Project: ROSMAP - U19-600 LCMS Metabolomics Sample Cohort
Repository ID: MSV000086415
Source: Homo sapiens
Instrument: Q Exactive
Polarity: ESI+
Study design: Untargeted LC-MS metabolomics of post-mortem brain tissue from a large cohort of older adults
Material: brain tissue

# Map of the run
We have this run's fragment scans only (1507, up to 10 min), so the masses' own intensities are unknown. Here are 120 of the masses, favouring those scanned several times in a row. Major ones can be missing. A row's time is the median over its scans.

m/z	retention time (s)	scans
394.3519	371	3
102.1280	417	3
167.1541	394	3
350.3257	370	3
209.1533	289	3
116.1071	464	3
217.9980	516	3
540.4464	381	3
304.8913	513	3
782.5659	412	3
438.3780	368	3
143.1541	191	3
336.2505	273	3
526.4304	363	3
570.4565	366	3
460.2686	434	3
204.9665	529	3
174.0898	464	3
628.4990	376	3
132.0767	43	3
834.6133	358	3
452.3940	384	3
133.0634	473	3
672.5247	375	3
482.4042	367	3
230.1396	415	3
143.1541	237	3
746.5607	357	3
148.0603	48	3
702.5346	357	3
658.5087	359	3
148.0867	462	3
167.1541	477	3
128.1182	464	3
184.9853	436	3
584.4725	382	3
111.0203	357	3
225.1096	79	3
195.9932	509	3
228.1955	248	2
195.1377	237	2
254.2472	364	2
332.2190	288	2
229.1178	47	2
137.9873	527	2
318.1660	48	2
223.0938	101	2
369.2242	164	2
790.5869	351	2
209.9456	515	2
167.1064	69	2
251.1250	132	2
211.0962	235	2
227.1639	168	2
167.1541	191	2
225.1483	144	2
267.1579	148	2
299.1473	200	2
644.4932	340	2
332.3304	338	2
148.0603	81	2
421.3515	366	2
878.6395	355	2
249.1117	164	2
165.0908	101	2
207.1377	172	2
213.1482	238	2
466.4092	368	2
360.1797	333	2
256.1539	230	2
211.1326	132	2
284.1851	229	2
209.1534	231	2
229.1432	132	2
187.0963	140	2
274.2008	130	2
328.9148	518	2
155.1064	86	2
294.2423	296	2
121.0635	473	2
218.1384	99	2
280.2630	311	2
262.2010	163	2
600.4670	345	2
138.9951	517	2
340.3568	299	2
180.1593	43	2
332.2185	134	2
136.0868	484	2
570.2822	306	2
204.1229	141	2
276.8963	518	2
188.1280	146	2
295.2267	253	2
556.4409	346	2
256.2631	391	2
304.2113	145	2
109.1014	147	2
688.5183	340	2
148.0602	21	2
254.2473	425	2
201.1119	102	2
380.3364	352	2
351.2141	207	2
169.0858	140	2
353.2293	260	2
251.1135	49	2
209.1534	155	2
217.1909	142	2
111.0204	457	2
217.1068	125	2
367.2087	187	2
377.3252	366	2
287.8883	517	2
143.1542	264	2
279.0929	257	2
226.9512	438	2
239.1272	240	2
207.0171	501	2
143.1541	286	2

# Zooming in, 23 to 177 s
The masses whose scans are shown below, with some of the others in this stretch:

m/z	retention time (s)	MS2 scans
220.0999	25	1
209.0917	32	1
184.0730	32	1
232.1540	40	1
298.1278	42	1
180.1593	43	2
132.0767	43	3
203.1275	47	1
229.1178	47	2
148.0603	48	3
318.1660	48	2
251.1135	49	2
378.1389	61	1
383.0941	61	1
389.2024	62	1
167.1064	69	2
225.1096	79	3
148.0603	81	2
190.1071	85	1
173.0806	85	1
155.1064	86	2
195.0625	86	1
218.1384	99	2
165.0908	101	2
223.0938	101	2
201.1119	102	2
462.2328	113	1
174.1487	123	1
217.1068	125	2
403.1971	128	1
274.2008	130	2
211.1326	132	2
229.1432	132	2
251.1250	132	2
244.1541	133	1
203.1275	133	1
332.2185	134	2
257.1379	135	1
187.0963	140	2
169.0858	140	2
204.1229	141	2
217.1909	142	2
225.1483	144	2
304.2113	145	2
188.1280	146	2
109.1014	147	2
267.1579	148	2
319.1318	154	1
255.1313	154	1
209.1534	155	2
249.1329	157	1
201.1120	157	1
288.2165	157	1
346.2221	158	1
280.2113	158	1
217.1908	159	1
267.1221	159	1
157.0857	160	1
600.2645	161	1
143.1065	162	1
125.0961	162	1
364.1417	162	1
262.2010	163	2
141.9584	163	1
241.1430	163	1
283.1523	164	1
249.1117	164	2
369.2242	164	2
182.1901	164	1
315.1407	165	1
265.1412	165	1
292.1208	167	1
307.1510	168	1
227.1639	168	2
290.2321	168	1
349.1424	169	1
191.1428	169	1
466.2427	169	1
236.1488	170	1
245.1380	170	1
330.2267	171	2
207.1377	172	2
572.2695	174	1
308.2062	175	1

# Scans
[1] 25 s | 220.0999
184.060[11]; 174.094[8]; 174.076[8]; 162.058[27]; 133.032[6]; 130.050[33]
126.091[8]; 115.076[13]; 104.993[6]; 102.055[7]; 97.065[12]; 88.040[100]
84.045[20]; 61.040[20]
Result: Fragments: 162.058 C6H12NO2S+, 130.050 C5H8NO3+, 88.040 C3H6NO2+, 84.045 C4H6NO+. Likely formula C9H17NO3S ([M+H]+, ion C9H18NO3S+). Likely class: Carboxylic acids and derivatives.

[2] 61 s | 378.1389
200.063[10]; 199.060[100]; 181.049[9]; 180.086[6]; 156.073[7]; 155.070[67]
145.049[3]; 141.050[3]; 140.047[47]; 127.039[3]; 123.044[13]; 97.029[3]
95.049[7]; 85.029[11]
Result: Fragments: 199.060 C9H11O5+, 155.070 C8H11O3+. Glucosyringic acid, COc1cc(C(=O)O)cc(OC)c1OC1OC(CO)C(O)C(O)C1O or a close isomer (C15H20O10, [M+NH4]+). Likely class: Tannins.
Ranked candidates for C15H20O10 [M+NH4]+:
Glucosyringic acid, COc1cc(C(=O)O)cc(OC)c1OC1OC(CO)C(O)C(O)C1O, p=40%
Benzoic acid + 1O, 2MeO, O-Hex, COc1cc(C(=O)OC2OC(CO)C(O)C(O)C2O)cc(OC)c1O, p=12%
other, p=48%

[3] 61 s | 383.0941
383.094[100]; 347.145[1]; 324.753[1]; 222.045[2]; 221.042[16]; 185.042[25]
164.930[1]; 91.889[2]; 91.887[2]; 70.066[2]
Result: Appears at about the same time as scan 2, and together they fit one molecule, C15H20O10, as [M+NH4]+ there and [M+Na]+ here. That would make the ion C15H20NaO10+.
Ranked candidates for C15H20O10 [M+Na]+:
Benzoic acid + 1O, 2MeO, O-Hex, COc1cc(C(=O)OC2OC(CO)C(O)C(O)C2O)cc(OC)c1O, p=7%
Glucosyringic acid, COc1cc(C(=O)O)cc(OC)c1OC1OC(CO)C(O)C(O)C1O, p=7%
other, p=86%

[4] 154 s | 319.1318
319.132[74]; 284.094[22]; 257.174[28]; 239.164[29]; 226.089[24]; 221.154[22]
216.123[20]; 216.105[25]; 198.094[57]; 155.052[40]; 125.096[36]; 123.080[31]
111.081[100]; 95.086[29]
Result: Fragments: 198.094 C10H16NOS+, 155.052 C8H11OS+, 125.096 C8H13O+, 123.080 C8H11O+, 111.081 C7H11O+, 95.086 C7H11+. Ion formula probably C13H23N2O5S+.
Ranked candidates for C13H22N2O5S [M+H]+:
O=C(O)CCCCCCC1NC(C(=O)NCC(=O)O)CS1 (in silico), p=12%
other, p=88%

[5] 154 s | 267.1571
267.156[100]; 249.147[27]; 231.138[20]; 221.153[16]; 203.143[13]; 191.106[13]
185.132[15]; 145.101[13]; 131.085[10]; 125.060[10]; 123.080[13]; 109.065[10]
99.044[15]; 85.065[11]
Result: Losses from the precursor: H2O to 249.147, 2 H2O to 231.138, CH2O2 to 221.153, CH2O2 + H2O to 203.143. By mass alone: 145.101 C11H13+, 131.085 C10H11+, 125.060 C7H9O2+, 99.044 C5H7O2+, 85.065 C5H9O+. Formula: undetermined. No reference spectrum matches.

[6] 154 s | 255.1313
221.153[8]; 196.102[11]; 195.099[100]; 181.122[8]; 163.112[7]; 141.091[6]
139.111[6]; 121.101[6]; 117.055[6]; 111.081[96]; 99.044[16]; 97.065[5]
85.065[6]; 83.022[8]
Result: Ion formula probably C10H20N2NaO4+. This spectrum alone may not be enough to confirm it.

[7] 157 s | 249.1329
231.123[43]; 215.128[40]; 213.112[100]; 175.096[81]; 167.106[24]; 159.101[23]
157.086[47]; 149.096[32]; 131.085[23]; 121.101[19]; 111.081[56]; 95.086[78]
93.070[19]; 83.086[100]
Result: Losses from the precursor: H2O to 231.123, 2 H2O to 213.112. Peaks explained: 213.112 C11H17O4+, 175.096 C8H15O4+, 83.086 C6H11+. Tentatively the lipid MG 8:1;O2 (C11H20O6, [M+H]+).

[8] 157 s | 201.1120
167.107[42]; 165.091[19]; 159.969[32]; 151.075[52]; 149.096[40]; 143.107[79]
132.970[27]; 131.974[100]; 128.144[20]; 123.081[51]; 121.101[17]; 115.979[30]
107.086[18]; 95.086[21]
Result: Losses from the precursor: 2 H2O to 165.091. Fragment formulas: 151.075 C9H11O2+, 143.107 C8H15O2+, 123.081 C8H11O+. Likely formula C10H16O4 ([M+H]+, ion C10H17O4+).

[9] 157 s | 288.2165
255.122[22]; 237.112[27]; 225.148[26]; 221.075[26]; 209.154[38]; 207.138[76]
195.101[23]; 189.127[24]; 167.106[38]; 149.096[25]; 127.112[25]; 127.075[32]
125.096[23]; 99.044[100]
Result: Assigned ions: 209.154 C13H21O2+, 207.138 C13H19O2+, 127.075 C7H11O2+, 99.044 C5H7O2+. Likely formula C15H26O4 ([M+NH4]+, ion C15H30NO4+).

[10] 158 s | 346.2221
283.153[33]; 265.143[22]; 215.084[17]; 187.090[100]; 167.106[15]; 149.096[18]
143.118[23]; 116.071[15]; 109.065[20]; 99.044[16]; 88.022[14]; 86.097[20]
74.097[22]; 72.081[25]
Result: Ion formula C17H32NO6+; adduct and structure open. A better scan would help confirm this.

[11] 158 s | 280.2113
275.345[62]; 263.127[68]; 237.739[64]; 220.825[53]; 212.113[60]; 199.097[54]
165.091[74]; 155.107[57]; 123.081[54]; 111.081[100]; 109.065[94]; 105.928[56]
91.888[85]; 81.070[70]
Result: Ion formula C13H30NO5+; adduct and structure open. This ion alone may not settle the call. Much of the strong signal is not assigned to this ion.

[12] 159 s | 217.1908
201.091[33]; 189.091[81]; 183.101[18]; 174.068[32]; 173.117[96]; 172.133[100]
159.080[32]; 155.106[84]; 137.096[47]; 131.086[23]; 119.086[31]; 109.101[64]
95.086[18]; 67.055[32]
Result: Losses from the precursor: C2H7N to 172.133. Ion formula probably C11H25N2O2+. This ion alone may not settle the call. Much of the strong signal is not assigned to this ion.

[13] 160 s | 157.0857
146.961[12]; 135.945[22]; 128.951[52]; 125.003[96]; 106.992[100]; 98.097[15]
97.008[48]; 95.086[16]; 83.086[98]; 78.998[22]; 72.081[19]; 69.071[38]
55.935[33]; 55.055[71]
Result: Losses from the precursor: C2H2O3 to 83.086. Fragments: 83.086 C6H11+, 69.071 C5H9+, 55.055 C4H7+. Likely formula C8H12O3 ([M+H]+, ion C8H13O3+). Much of the strong signal is not assigned to this ion.

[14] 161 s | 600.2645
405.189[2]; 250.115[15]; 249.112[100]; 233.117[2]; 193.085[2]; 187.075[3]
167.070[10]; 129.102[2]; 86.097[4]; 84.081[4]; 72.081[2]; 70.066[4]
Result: Fragment formulas: 249.112 C14H17O4+, 167.070 C9H11O3+. [M+NH4]+ of C28H38O13; probably Lyoniresinol 9'-glucoside, COc1cc(C2c3c(cc(OC)c(O)c3OC)CC(CO)C2COC2OC(CO)C(O)C(O)C2O)cc(OC)c1O or a near isomer. Likely class: Lignan glycosides.
Ranked candidates for C28H38O13 [M+NH4]+:
Lyoniresinol 9'-glucoside, COc1cc(C2c3c(cc(OC)c(O)c3OC)CC(CO)C2COC2OC(CO)C(O)C(O)C2O)cc(OC)c1O, p=36%
5,5'-Dimethoxylariciresinol 4-O-glucoside, COc1cc(CC2COC(c3cc(OC)c(OC4OC(CO)C(O)C(O)C4O)c(OC)c3)C2CO)cc(OC)c1O, p=4%
other, p=60%

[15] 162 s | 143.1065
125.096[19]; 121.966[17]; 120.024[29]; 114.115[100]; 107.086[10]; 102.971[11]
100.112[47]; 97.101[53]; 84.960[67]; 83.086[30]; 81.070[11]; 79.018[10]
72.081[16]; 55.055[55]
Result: Losses from the precursor: H2O to 125.096, CH2O2 to 97.101, C2H4O2 to 83.086. Likely formula C8H14O2 ([M+H]+, ion C8H15O2+). Much of the strong signal is not assigned to this ion.

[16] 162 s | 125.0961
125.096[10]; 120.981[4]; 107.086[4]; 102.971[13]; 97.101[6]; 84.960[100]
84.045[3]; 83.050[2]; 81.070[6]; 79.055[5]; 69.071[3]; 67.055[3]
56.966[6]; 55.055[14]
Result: Comes out with scan 15, and together they fit one molecule, C8H14O2, as [M+H]+ there and [M+H-H2O]+ here. That would make the ion C8H13O+.

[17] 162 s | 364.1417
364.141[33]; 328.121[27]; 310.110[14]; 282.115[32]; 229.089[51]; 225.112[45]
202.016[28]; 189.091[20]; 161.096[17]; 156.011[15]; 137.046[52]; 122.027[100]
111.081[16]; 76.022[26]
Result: Losses from the precursor: 2 H2O to 328.121, 3 H2O to 310.110. Fragment formulas: 282.115 C14H20NO3S+, 229.089 C11H17O3S+, 225.112 C12H17O4+, 202.016 C7H8NO4S+, 137.046 C4H9O5+, 122.027 C3H8NO2S+. Likely formula C15H25NO7S ([M+H]+, ion C15H26NO7S+).

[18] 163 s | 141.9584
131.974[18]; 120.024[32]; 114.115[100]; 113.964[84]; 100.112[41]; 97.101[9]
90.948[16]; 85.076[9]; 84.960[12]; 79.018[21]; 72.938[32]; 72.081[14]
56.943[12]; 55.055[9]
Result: Likely iron adduct ion: FeC3H4NO2+. A better scan would help confirm this.

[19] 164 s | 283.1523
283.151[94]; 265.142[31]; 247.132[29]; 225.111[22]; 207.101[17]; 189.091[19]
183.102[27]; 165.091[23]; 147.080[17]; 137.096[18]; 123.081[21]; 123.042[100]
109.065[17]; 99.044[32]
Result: Losses from the precursor: H2O to 265.142, 2 H2O to 247.132, C6H10O4 to 137.096. By mass alone: 137.096 C9H13O+, 123.081 C8H11O+, 99.044 C5H7O2+. Formula: undetermined. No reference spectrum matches.

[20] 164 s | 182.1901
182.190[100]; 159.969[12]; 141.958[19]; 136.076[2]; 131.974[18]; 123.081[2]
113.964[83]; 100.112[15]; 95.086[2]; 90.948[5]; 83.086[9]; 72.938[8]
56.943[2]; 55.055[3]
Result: Peaks explained: 100.112 C6H14N+, 83.086 C6H11+. Ion formula C12H24N+; adduct and structure open. Much of the strong signal is not assigned to this ion.

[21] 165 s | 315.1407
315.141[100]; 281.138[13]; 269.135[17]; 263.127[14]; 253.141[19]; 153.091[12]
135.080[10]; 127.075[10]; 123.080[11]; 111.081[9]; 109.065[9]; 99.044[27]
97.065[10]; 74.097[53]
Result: Losses from the precursor: CH2O2 to 269.135. Ion formula C13H24NaO7+; adduct and structure open. This ion alone may not settle the call.

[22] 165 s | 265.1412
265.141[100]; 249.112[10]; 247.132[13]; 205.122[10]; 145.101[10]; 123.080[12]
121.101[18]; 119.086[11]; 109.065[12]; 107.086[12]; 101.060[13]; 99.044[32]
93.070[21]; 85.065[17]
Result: Losses from the precursor: H2O to 247.132, C2H4O2 to 205.122. Ion formula probably C13H22NaO4+. This ion alone may not settle the call.

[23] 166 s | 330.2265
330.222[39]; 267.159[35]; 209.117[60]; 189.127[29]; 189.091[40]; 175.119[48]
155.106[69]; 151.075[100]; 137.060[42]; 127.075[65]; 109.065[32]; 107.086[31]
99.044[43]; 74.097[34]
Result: Fragments: 267.159 C15H23O4+, 155.106 C9H15O2+, 151.075 C9H11O2+, 137.060 C8H9O2+, 127.075 C7H11O2+, 99.044 C5H7O2+. Ion formula probably C17H32NO5+.

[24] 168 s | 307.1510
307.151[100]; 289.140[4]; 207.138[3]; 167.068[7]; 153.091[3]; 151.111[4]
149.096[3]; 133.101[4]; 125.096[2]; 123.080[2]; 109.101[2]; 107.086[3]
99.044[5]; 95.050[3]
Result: Losses from the precursor: H2O to 289.140. Assigned ions: 167.068 C7H12NaO3+, 151.111 C10H15O+, 99.044 C5H7O2+. Ion formula probably C15H24NaO5+.

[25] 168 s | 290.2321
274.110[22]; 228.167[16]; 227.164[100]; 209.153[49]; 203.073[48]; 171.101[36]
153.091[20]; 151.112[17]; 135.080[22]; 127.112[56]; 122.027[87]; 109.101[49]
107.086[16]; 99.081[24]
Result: Peaks explained: 227.164 C13H23O3+, 209.153 C13H21O2+, 127.112 C8H15O+, 109.101 C8H13+. Likely formula C15H28O4 ([M+NH4]+, ion C15H32NO4+).

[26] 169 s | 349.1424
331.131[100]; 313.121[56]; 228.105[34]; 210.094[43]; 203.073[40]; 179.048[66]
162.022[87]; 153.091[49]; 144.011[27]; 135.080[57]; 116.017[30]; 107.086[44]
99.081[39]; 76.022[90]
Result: Fragments: 179.048 C5H11N2O3S+, 162.022 C5H8NO3S+, 135.080 C9H11O+, 76.022 C2H6NS+. Likely formula C14H24N2O6S ([M+H]+, ion C14H25N2O6S+). Likely class: Carboxylic acids and derivatives.
Ranked candidates for C14H24N2O6S [M+H]+:
CCCCCC(=O)C(CC(=O)O)SCC(N)C(=O)NCC(=O)O (in silico), p=10%
other, p=90%

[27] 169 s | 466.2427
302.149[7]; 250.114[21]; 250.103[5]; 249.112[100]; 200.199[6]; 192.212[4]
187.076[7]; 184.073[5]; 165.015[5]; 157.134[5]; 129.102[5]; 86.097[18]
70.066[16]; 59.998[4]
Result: Ion formula probably C24H36NO8+. A better scan would help confirm this.

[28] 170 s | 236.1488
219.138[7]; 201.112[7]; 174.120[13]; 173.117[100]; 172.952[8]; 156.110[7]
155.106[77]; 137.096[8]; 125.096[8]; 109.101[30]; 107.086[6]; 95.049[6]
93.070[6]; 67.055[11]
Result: Fragment formulas: 173.117 C9H17O3+, 155.106 C9H15O2+, 137.096 C9H13O+, 125.096 C8H13O+, 109.101 C8H13+, 67.055 C5H7+. Likely formula C10H18O5 ([M+NH4]+, ion C10H22NO5+).
Ranked candidates for C10H18O5 [M+NH4]+:
2-Hydroxydecanedioic acid, O=C(O)CCCCCCCC(O)C(=O)O, p=53%
other, p=47%

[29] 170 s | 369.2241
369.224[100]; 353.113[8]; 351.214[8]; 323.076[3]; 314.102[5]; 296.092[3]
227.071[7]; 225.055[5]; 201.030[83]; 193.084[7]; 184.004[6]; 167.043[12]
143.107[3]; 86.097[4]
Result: Ion formula probably C18H34NaO6+.

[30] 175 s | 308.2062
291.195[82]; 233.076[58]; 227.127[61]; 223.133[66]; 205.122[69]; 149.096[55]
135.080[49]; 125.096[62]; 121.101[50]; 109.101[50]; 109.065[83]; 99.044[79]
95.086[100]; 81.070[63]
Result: Fragments: 223.133 C13H19O3+, 205.122 C13H17O2+, 109.065 C7H9O+, 99.044 C5H7O2+, 95.086 C7H11+, 81.070 C6H9+. Ion formula C14H30NO6+; adduct and structure open.

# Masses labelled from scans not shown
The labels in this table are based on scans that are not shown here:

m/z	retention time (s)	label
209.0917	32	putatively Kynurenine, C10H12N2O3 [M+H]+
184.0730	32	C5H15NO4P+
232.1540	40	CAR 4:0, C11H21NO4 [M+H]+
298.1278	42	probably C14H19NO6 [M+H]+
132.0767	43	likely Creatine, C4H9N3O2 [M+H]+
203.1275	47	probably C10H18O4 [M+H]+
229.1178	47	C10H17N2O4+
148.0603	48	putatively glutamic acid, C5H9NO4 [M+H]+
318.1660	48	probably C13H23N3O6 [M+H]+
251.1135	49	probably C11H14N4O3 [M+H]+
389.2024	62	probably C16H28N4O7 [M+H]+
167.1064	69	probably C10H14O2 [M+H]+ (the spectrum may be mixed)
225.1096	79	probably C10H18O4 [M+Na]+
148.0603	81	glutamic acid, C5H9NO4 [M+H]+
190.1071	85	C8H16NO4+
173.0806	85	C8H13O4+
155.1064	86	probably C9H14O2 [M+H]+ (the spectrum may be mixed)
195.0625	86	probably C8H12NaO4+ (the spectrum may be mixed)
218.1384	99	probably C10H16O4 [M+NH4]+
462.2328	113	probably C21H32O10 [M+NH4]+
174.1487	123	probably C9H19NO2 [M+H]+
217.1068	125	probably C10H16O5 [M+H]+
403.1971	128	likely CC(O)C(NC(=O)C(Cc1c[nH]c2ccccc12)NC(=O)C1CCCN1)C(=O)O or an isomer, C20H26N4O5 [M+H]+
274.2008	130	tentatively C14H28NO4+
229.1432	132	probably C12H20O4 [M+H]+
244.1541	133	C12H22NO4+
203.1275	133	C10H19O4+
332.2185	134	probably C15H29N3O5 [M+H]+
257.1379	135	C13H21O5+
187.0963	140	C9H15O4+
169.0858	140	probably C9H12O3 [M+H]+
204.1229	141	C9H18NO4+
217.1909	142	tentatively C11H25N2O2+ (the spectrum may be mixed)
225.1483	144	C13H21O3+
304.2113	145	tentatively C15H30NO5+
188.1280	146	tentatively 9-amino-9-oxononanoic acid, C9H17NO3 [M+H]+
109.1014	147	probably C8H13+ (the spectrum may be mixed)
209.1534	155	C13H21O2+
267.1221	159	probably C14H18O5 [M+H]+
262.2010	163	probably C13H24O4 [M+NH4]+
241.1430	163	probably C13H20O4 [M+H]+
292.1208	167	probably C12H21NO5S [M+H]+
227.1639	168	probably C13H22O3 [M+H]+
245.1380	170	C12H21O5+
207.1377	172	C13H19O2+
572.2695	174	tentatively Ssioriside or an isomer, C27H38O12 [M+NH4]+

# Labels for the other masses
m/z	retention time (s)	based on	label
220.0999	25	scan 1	probably C9H17NO3S [M+H]+
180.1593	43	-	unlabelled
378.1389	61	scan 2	Glucosyringic acid or an isomer, C15H20O10 [M+NH4]+
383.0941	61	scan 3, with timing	probably [M+Na]+ of the molecule that gives 378.1389 (Glucosyringic acid or an isomer)
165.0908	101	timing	probably [M+H-2H2O]+ of the molecule that gives 218.1384 (C10H16O4)
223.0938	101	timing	probably [M+Na]+ of the molecule that gives 218.1384 (C10H16O4)
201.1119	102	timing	probably [M+H]+ of the molecule that gives 218.1384 (C10H16O4)
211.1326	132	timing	probably [M+H-H2O]+ of the molecule that gives 229.1432 (C12H20O4)
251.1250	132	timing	probably [M+Na]+ of the molecule that gives 229.1432 (C12H20O4)
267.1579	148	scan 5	unlabelled
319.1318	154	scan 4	tentatively C13H23N2O5S+
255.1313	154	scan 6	tentatively C10H20N2NaO4+
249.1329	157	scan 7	tentatively MG 8:1;O2, C11H20O6 [M+H]+
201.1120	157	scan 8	probably C10H16O4 [M+H]+
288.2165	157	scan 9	probably C15H26O4 [M+NH4]+
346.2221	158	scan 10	probably C17H32NO6+
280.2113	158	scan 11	probably C13H30NO5+ (the spectrum may be mixed)
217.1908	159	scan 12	tentatively C11H25N2O2+ (the spectrum may be mixed)
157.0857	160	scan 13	probably C8H12O3 [M+H]+ (the spectrum may be mixed)
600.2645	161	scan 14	likely Lyoniresinol 9'-glucoside or an isomer, C28H38O13 [M+NH4]+
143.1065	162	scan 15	probably C8H14O2 [M+H]+ (the spectrum may be mixed)
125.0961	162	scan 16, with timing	probably [M+H-H2O]+ of the molecule that gives 143.1065 (C8H14O2)
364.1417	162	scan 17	probably C15H25NO7S [M+H]+
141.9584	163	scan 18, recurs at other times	probably an iron adduct ion (perhaps background, or a peak's tail)
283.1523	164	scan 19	unlabelled
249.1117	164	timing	probably [M+H-H2O]+ of the molecule that gives 267.1221 (C14H18O5)
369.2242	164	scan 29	tentatively C18H34NaO6+
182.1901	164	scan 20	probably C12H24N+ (the spectrum may be mixed)
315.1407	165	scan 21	probably C13H24NaO7+
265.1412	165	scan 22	tentatively C13H22NaO4+
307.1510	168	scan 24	tentatively C15H24NaO5+
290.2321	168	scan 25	probably C15H28O4 [M+NH4]+
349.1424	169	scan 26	probably C14H24N2O6S [M+H]+
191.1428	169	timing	probably [M+H-2H2O]+ of the molecule that gives 227.1639 (C13H22O3)
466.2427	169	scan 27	tentatively C24H36NO8+
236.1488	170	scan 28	probably C10H18O5 [M+NH4]+
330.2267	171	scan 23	tentatively C17H32NO5+
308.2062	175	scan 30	C14H30NO6+

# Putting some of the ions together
- At 61 s, 2 masses probably come from one molecule, Glucosyringic acid or an isomer (C15H20O10): 378.1389 [M+NH4]+ and 383.0941 [M+Na]+.
- At 99 s, 4 masses probably come from one molecule, C10H16O4: 218.1384 [M+NH4]+, 201.1119 [M+H]+, 223.0938 [M+Na]+ and 165.0908 [M+H-2H2O]+.
- At 132 s, 3 masses probably come from one molecule, C12H20O4: 229.1432 [M+H]+, 251.1250 [M+Na]+ and 211.1326 [M+H-H2O]+.
- At 159 s, 2 masses probably come from one molecule, C14H18O5: 267.1221 [M+H]+ and 249.1117 [M+H-H2O]+.
- At 162 s, 2 masses probably come from one molecule, C8H14O2: 143.1065 [M+H]+ and 125.0961 [M+H-H2O]+.
- At 168 s, 2 masses probably come from one molecule, C13H22O3: 227.1639 [M+H]+ and 191.1428 [M+H-2H2O]+.